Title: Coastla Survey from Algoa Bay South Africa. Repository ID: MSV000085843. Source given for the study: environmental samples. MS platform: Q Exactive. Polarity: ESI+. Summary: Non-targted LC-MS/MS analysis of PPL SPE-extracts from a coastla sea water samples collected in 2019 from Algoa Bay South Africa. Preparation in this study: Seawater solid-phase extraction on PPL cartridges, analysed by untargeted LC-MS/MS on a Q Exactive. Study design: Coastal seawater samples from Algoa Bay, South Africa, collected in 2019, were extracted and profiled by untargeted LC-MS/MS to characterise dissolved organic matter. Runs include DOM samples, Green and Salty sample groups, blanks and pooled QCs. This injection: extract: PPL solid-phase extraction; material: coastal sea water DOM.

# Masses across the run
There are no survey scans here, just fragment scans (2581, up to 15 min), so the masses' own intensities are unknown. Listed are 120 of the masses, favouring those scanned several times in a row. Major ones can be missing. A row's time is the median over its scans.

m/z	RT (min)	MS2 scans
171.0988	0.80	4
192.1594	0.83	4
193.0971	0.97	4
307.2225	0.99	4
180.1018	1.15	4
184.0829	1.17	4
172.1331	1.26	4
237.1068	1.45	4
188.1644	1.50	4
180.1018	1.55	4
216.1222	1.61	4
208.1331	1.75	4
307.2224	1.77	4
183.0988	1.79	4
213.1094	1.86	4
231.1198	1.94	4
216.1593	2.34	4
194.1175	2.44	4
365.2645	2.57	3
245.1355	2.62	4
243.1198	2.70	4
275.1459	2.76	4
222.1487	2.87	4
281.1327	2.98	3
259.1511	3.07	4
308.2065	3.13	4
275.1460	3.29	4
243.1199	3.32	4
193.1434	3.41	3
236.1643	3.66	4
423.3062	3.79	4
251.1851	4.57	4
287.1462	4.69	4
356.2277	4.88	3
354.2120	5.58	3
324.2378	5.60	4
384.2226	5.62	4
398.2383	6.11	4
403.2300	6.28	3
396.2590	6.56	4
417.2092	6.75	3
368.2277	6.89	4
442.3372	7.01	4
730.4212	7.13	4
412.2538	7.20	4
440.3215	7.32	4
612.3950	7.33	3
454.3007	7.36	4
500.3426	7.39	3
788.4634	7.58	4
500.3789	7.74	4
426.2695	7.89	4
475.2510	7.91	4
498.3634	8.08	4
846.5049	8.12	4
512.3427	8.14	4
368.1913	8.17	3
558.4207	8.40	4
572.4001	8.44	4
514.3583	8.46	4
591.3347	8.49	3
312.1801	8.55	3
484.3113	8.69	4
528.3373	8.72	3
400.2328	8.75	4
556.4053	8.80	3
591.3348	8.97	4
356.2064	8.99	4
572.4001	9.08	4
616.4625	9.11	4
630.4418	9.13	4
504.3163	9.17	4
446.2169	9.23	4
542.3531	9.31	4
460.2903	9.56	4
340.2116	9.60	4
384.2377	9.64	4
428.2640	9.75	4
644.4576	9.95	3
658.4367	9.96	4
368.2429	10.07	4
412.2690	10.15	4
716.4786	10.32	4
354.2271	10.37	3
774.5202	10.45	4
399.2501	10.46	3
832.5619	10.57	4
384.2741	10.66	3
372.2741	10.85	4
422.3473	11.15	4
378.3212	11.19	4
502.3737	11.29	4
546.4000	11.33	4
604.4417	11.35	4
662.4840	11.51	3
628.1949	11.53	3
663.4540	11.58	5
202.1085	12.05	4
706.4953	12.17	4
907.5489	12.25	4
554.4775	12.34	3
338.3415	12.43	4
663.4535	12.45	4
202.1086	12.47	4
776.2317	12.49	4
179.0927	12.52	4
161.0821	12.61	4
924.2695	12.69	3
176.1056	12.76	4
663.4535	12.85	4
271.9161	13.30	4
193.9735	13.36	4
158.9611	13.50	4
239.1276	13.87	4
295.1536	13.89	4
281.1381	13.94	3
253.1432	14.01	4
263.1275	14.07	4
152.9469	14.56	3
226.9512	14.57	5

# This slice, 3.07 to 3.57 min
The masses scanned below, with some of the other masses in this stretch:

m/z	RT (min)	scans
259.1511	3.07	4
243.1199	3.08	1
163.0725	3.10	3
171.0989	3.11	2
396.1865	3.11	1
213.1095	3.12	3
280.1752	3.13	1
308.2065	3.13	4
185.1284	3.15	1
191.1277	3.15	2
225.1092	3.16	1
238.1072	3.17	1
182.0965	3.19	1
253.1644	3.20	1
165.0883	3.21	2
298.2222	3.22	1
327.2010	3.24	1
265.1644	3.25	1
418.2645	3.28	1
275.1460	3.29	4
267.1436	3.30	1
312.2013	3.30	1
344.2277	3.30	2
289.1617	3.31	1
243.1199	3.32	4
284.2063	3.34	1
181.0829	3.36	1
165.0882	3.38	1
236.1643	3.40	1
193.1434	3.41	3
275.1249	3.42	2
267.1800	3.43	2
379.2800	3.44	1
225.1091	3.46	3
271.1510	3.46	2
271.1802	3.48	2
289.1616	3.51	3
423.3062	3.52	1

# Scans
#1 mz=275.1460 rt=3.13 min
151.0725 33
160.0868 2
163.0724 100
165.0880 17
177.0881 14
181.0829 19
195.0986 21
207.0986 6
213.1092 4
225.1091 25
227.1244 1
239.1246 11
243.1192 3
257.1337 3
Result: Likely 2,5,8,11,14-Pentaoxahexadecan-16-ol, COCCOCCOCCOCCOCCO (C11H24O6, [M+Na]+). Confidence 0.71. Class: Organooxygen compounds. This ion alone may not settle the call.
Fragment ions:
- 213.1092 C9H18NaO4+ (C2H6O2 lost)

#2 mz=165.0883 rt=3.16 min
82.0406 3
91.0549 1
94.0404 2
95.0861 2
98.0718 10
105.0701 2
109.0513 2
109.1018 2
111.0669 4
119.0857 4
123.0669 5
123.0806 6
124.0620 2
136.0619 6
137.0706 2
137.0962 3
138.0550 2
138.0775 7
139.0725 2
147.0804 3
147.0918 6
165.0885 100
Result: Tentative composition C6H9N6+. Confidence 0.67.
Fragment ions:
- 165.0885 precursor
- 138.0775 C5H8N5+ (HCN lost)
- 137.0706 C5H7N5+•
- 136.0619 C5H6N5+ (CH3N lost)
- 123.0669 C5H7N4+ (CH2N2 lost)
- 111.0669 C4H7N4+ (C2H2N2 lost)
- 109.0513 C4H5N4+ (C2H4N2 lost)
- 98.0718 C4H8N3+ (C2HN3 lost)
- 94.0404 C4H4N3+ (C2H5N3 lost)
- 82.0406 C3H4N3+ (C3H5N3 lost)

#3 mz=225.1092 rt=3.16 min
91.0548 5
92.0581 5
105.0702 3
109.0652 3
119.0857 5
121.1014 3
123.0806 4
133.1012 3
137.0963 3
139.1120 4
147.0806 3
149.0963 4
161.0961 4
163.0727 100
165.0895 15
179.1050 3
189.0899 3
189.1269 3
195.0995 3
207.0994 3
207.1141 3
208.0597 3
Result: Tentative composition C10H18NaO4+. This spectrum alone may not be enough to confirm it. Confidence 0.74.
Fragment ions:
- 165.0895 C8H14NaO2+ (C2H4O2 lost)
- 163.0727 C8H12NaO2+ (C2H6O2 lost)
- 149.0963 C10H13O+
- 119.0857 C9H11+
- 91.0548 C7H7+

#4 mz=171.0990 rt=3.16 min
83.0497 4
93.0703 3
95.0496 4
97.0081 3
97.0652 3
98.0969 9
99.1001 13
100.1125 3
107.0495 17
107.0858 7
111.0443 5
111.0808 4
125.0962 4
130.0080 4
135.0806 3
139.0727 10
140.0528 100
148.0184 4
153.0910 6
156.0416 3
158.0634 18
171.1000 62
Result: Tentative composition C5H11N6O+. This spectrum alone may not be enough to confirm it. Much of the strong signal is not assigned to this ion.

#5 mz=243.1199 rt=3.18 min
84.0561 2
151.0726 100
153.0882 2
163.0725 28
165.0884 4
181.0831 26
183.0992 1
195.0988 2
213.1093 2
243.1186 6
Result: Tentative composition C8H15N6O3+. Confidence 0.61.
Fragment ions:
- 243.1186 precursor
- 181.0831 C6H9N6O+ (C2H6O2 lost)
- 163.0725 C6H7N6+

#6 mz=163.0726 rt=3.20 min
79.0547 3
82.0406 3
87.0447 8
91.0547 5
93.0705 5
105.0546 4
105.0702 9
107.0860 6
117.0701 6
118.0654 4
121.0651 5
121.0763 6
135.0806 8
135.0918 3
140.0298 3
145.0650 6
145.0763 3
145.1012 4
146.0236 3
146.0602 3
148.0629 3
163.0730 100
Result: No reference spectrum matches. No confident formula. Small ions: 121.0763 C7H9N2+, 121.0651 C8H9O+, 118.0654 C8H8N+, 107.0860 C8H11+, 105.0546 C4H9O3+, 91.0547 C7H7+, 79.0547 C6H7+. Possible markers: 91.0547 (benzyl or tropylium).

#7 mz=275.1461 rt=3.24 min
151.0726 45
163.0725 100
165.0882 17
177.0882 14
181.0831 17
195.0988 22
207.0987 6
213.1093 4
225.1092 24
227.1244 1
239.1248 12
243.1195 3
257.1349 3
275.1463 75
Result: Likely 2,5,8,11,14-Pentaoxahexadecan-16-ol, COCCOCCOCCOCCOCCO (C11H24O6, [M+Na]+). Confidence 0.78. Class: Organooxygen compounds. This ion alone may not settle the call.
Fragment ions:
- 275.1463 precursor
- 213.1093 C9H18NaO4+ (C2H6O2 lost)

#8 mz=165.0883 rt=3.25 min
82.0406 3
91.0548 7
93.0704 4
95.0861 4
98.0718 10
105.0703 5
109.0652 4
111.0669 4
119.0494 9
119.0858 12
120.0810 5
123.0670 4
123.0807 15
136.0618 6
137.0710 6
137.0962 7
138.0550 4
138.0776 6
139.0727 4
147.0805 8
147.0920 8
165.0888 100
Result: The ion is C6H9N6+. A better scan would help confirm this.

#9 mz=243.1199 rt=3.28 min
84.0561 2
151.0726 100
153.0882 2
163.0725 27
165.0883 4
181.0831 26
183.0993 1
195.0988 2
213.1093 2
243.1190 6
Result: Tentative composition C8H15N6O3+. Confidence 0.61.
Fragment ions:
- 243.1190 precursor
- 181.0831 C6H9N6O+ (C2H6O2 lost)
- 165.0883 C6H9N6+ (C2H6O3 lost)
- 163.0725 C6H7N6+

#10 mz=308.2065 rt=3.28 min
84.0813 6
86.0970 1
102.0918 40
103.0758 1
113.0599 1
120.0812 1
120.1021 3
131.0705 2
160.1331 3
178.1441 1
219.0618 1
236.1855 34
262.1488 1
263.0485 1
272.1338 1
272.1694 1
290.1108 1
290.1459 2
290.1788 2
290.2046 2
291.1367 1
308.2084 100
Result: Tentative composition C14H30NO6+. Confidence 0.53.
Fragment ions:
- 308.2084 precursor
- 236.1855 C11H26NO4+ (C3H4O2 lost)
- 160.1331 C8H18NO2+
- 131.0705 C6H11O3+
- 120.1021 C5H14NO2+
- 102.0918 C5H12NO+
- 84.0813 C5H10N+

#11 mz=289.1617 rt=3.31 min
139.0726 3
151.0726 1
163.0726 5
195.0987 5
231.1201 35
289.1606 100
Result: Tentative composition C12H26NaO6+. Confidence 0.57.
Fragment ions:
- 289.1606 precursor
- 231.1201 C9H20NaO5+ (C3H6O lost)
- 139.0726 C6H12NaO2+

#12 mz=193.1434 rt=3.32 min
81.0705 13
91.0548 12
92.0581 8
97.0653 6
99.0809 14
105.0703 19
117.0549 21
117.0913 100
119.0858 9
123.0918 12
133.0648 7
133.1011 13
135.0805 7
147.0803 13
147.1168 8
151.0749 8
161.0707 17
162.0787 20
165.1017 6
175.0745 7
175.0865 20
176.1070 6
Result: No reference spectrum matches. Ranked ion formulas (unconfirmed): C9H21O4+, score 0.40. Small ions: 123.0918 C7H11N2+, 117.0913 C6H13O2+.

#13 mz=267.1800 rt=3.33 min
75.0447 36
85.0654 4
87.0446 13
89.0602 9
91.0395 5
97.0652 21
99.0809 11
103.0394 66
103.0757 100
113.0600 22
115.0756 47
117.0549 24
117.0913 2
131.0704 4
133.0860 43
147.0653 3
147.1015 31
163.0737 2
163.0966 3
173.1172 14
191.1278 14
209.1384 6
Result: Ion C12H27O6+, likely [M+H]+ of C12H26O6; structure open. Confidence 0.86.
Candidates for C12H26O6 [M+H]+, with the chance of each:
- 1-[2,3-bis(2-hydroxypropoxy)propoxy]propan-2-ol, CC(O)COCC(COCC(C)O)OCC(C)O 7%
- 3-[2,3-bis(3-hydroxypropoxy)propoxy]propan-1-ol, OCCCOCC(COCCCO)OCCCO 7%
- none of these 86%
Fragment ions:
- 209.1384 C9H21O5+ (C3H6O lost)
- 191.1278 C9H19O4+ (C3H8O2 lost)
- 173.1172 C9H17O3+
- 147.1015 C7H15O3+
- 133.0860 C6H13O3+
- 117.0549 C5H9O3+
- 115.0756 C6H11O2+
- 113.0600 C6H9O2+
- 103.0757 C5H11O2+
- 103.0394 C4H7O3+
- 99.0809 C6H11O+
- 97.0652 C6H9O+
- 91.0395 C3H7O3+
- 89.0602 C4H9O2+
- 87.0446 C4H7O2+
- 85.0654 C5H9O+
- 75.0447 C3H7O2+

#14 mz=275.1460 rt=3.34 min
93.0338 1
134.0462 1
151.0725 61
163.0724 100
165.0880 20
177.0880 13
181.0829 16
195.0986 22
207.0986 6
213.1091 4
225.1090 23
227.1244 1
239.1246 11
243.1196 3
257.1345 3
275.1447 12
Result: Tentative composition C9H19N6O4+. Confidence 0.61.
Candidates for C9H18N6O4 [M+H]+, with the chance of each:
- COCN(CO)c1nc(N)nc(N(CO)COC)n1 (in silico) 9%
- COCN(COC)c1nc(N)nc(N(CO)CO)n1 7%
- COCNc1nc(NCOC)nc(N(CO)CO)n1 4%
- none of these 80%
Fragment ions:
- 275.1447 precursor
- 239.1246 C9H15N6O2+ (2 H2O lost)
- 225.1090 C8H13N6O2+
- 213.1091 C7H13N6O2+ (C2H6O2 lost)
- 207.0986 C8H11N6O+
- 195.0986 C7H11N6O+
- 181.0829 C6H9N6O+

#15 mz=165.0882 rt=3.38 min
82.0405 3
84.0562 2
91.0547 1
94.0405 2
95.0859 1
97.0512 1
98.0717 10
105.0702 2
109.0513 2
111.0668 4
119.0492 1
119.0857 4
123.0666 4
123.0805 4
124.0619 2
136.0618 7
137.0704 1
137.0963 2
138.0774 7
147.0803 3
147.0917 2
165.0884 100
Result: Tentative composition C6H9N6+. Confidence 0.67.
Fragment ions:
- 165.0884 precursor
- 138.0774 C5H8N5+ (HCN lost)
- 137.0704 C5H7N5+•
- 136.0618 C5H6N5+ (CH3N lost)
- 123.0666 C5H7N4+ (CH2N2 lost)
- 111.0668 C4H7N4+ (C2H2N2 lost)
- 109.0513 C4H5N4+ (C2H4N2 lost)
- 98.0717 C4H8N3+ (C2HN3 lost)
- 94.0405 C4H4N3+ (C2H5N3 lost)
- 84.0562 C3H6N3+ (C3H3N3 lost)
- 82.0405 C3H4N3+ (C3H5N3 lost)

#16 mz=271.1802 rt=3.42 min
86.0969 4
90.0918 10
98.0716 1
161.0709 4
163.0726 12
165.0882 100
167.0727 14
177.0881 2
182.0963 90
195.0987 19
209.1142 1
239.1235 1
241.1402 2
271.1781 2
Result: [M+H]+ of C17H22N2O; best candidate, uncertain: Doxylamine, CN(C)CCOC(C)(c1ccccc1)c1ccccn1. Much of the strong signal is not assigned to this ion.

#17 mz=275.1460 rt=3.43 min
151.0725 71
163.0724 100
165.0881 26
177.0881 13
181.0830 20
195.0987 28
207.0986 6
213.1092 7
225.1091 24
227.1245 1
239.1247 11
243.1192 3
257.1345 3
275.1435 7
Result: Tentative composition C9H19N6O4+. Confidence 0.61.
Candidates for C9H18N6O4 [M+H]+, with the chance of each:
- COCN(CO)c1nc(N)nc(N(CO)COC)n1 (in silico) 9%
- COCN(COC)c1nc(N)nc(N(CO)CO)n1 7%
- COCNc1nc(NCOC)nc(N(CO)CO)n1 4%
- none of these 80%
Fragment ions:
- 275.1435 precursor
- 239.1247 C9H15N6O2+ (2 H2O lost)
- 225.1091 C8H13N6O2+
- 213.1092 C7H13N6O2+ (C2H6O2 lost)
- 207.0986 C8H11N6O+
- 195.0987 C7H11N6O+
- 181.0830 C6H9N6O+
- 165.0881 C6H9N6+
- 163.0724 C6H7N6+

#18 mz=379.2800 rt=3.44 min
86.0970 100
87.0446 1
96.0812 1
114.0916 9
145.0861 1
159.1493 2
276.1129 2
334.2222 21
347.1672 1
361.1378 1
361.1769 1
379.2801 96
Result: Tentative composition C18H39N2O6+. Confidence 0.58.
Fragment ions:
- 379.2801 precursor
- 334.2222 C16H32NO6+ (C2H7N lost)
- 114.0916 C6H12NO+
- 86.0970 C5H12N+

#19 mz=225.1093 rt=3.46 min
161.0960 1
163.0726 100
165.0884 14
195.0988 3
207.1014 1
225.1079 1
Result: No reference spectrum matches. No confident formula. Losses from the precursor: C2H4O2 to 165.0884.

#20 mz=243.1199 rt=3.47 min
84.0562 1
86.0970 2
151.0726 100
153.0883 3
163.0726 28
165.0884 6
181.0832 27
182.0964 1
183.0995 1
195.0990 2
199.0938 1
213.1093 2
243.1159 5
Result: Tentative composition C8H15N6O3+. Confidence 0.61.
Fragment ions:
- 181.0832 C6H9N6O+ (C2H6O2 lost)
- 165.0884 C6H9N6+ (C2H6O3 lost)
- 163.0726 C6H7N6+

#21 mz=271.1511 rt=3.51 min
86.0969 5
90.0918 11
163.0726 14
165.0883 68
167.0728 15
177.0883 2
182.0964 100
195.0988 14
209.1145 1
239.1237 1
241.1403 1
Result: Tentative composition C10H19N6O3+. This ion alone may not settle the call. Much of the strong signal is not assigned to this ion.

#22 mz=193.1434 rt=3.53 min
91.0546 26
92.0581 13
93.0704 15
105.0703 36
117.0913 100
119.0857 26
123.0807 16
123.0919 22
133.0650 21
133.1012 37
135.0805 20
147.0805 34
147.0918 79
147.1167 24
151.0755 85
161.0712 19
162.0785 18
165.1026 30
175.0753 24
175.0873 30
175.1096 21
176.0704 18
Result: Ion C9H21O4+, likely [M+H]+ of C9H20O4; structure open.

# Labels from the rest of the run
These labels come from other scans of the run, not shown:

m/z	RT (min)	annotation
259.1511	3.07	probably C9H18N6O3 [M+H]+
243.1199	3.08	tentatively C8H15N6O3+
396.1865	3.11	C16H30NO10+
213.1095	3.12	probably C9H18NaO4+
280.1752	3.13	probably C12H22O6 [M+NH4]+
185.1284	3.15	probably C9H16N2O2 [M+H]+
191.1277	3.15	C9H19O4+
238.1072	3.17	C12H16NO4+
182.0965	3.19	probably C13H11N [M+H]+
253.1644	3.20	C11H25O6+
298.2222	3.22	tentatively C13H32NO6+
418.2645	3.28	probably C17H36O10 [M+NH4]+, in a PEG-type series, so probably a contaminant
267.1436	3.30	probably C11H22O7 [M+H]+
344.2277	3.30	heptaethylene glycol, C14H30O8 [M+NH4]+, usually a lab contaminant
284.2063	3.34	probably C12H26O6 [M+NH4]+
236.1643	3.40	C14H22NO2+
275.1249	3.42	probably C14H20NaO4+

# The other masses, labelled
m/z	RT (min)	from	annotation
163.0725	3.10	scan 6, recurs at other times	unknown (perhaps background, or a peak's tail)
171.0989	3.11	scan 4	tentatively C5H11N6O+ (the spectrum may be mixed)
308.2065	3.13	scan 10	tentatively C14H30NO6+
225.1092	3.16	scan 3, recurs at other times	tentatively C10H18NaO4+ (perhaps background, or a peak's tail)
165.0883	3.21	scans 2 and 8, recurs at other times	tentatively C6H9N6+ (perhaps background, or a peak's tail)
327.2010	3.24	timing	probably [M+H]+ of the molecule that gives 344.2277 (heptaethylene glycol), usually a lab contaminant
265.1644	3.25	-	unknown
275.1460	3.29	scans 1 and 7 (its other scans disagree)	likely 2,5,8,11,14-Pentaoxahexadecan-16-ol, C11H24O6 [M+Na]+, usually a lab contaminant
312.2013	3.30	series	likely a PEG-type polymer or detergent, one of a series with steps of C2H4O
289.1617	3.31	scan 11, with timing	probably [M+Na]+ of the molecule that gives 284.2063 (C12H26O6)
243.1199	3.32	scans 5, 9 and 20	tentatively C8H15N6O3+
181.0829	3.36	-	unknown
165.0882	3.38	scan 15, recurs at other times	tentatively C6H9N6+ (perhaps background, or a peak's tail)
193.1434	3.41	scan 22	probably C9H20O4 [M+H]+
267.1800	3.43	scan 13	probably C12H26O6 [M+H]+
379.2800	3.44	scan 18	tentatively C18H39N2O6+
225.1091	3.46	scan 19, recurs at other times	unknown (perhaps background, or a peak's tail)
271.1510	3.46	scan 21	tentatively C10H19N6O3+ (the spectrum may be mixed)
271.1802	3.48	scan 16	tentatively Doxylamine, C17H22N2O [M+H]+ (the spectrum may be mixed)
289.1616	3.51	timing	probably [M+Na]+ of the molecule that gives 267.1800 (C12H26O6)
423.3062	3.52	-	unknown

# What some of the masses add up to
- At 3.30 min, 2 masses probably come from one molecule, heptaethylene glycol (C14H30O8), usually a lab contaminant: 344.2277 [M+NH4]+ and 327.2010 [M+H]+.
- At 3.34 min, 2 masses probably come from one molecule, C12H26O6: 284.2063 [M+NH4]+ and 289.1617 [M+Na]+.
- At 3.43 min, 2 masses probably come from one molecule, C12H26O6: 267.1800 [M+H]+ and 289.1616 [M+Na]+.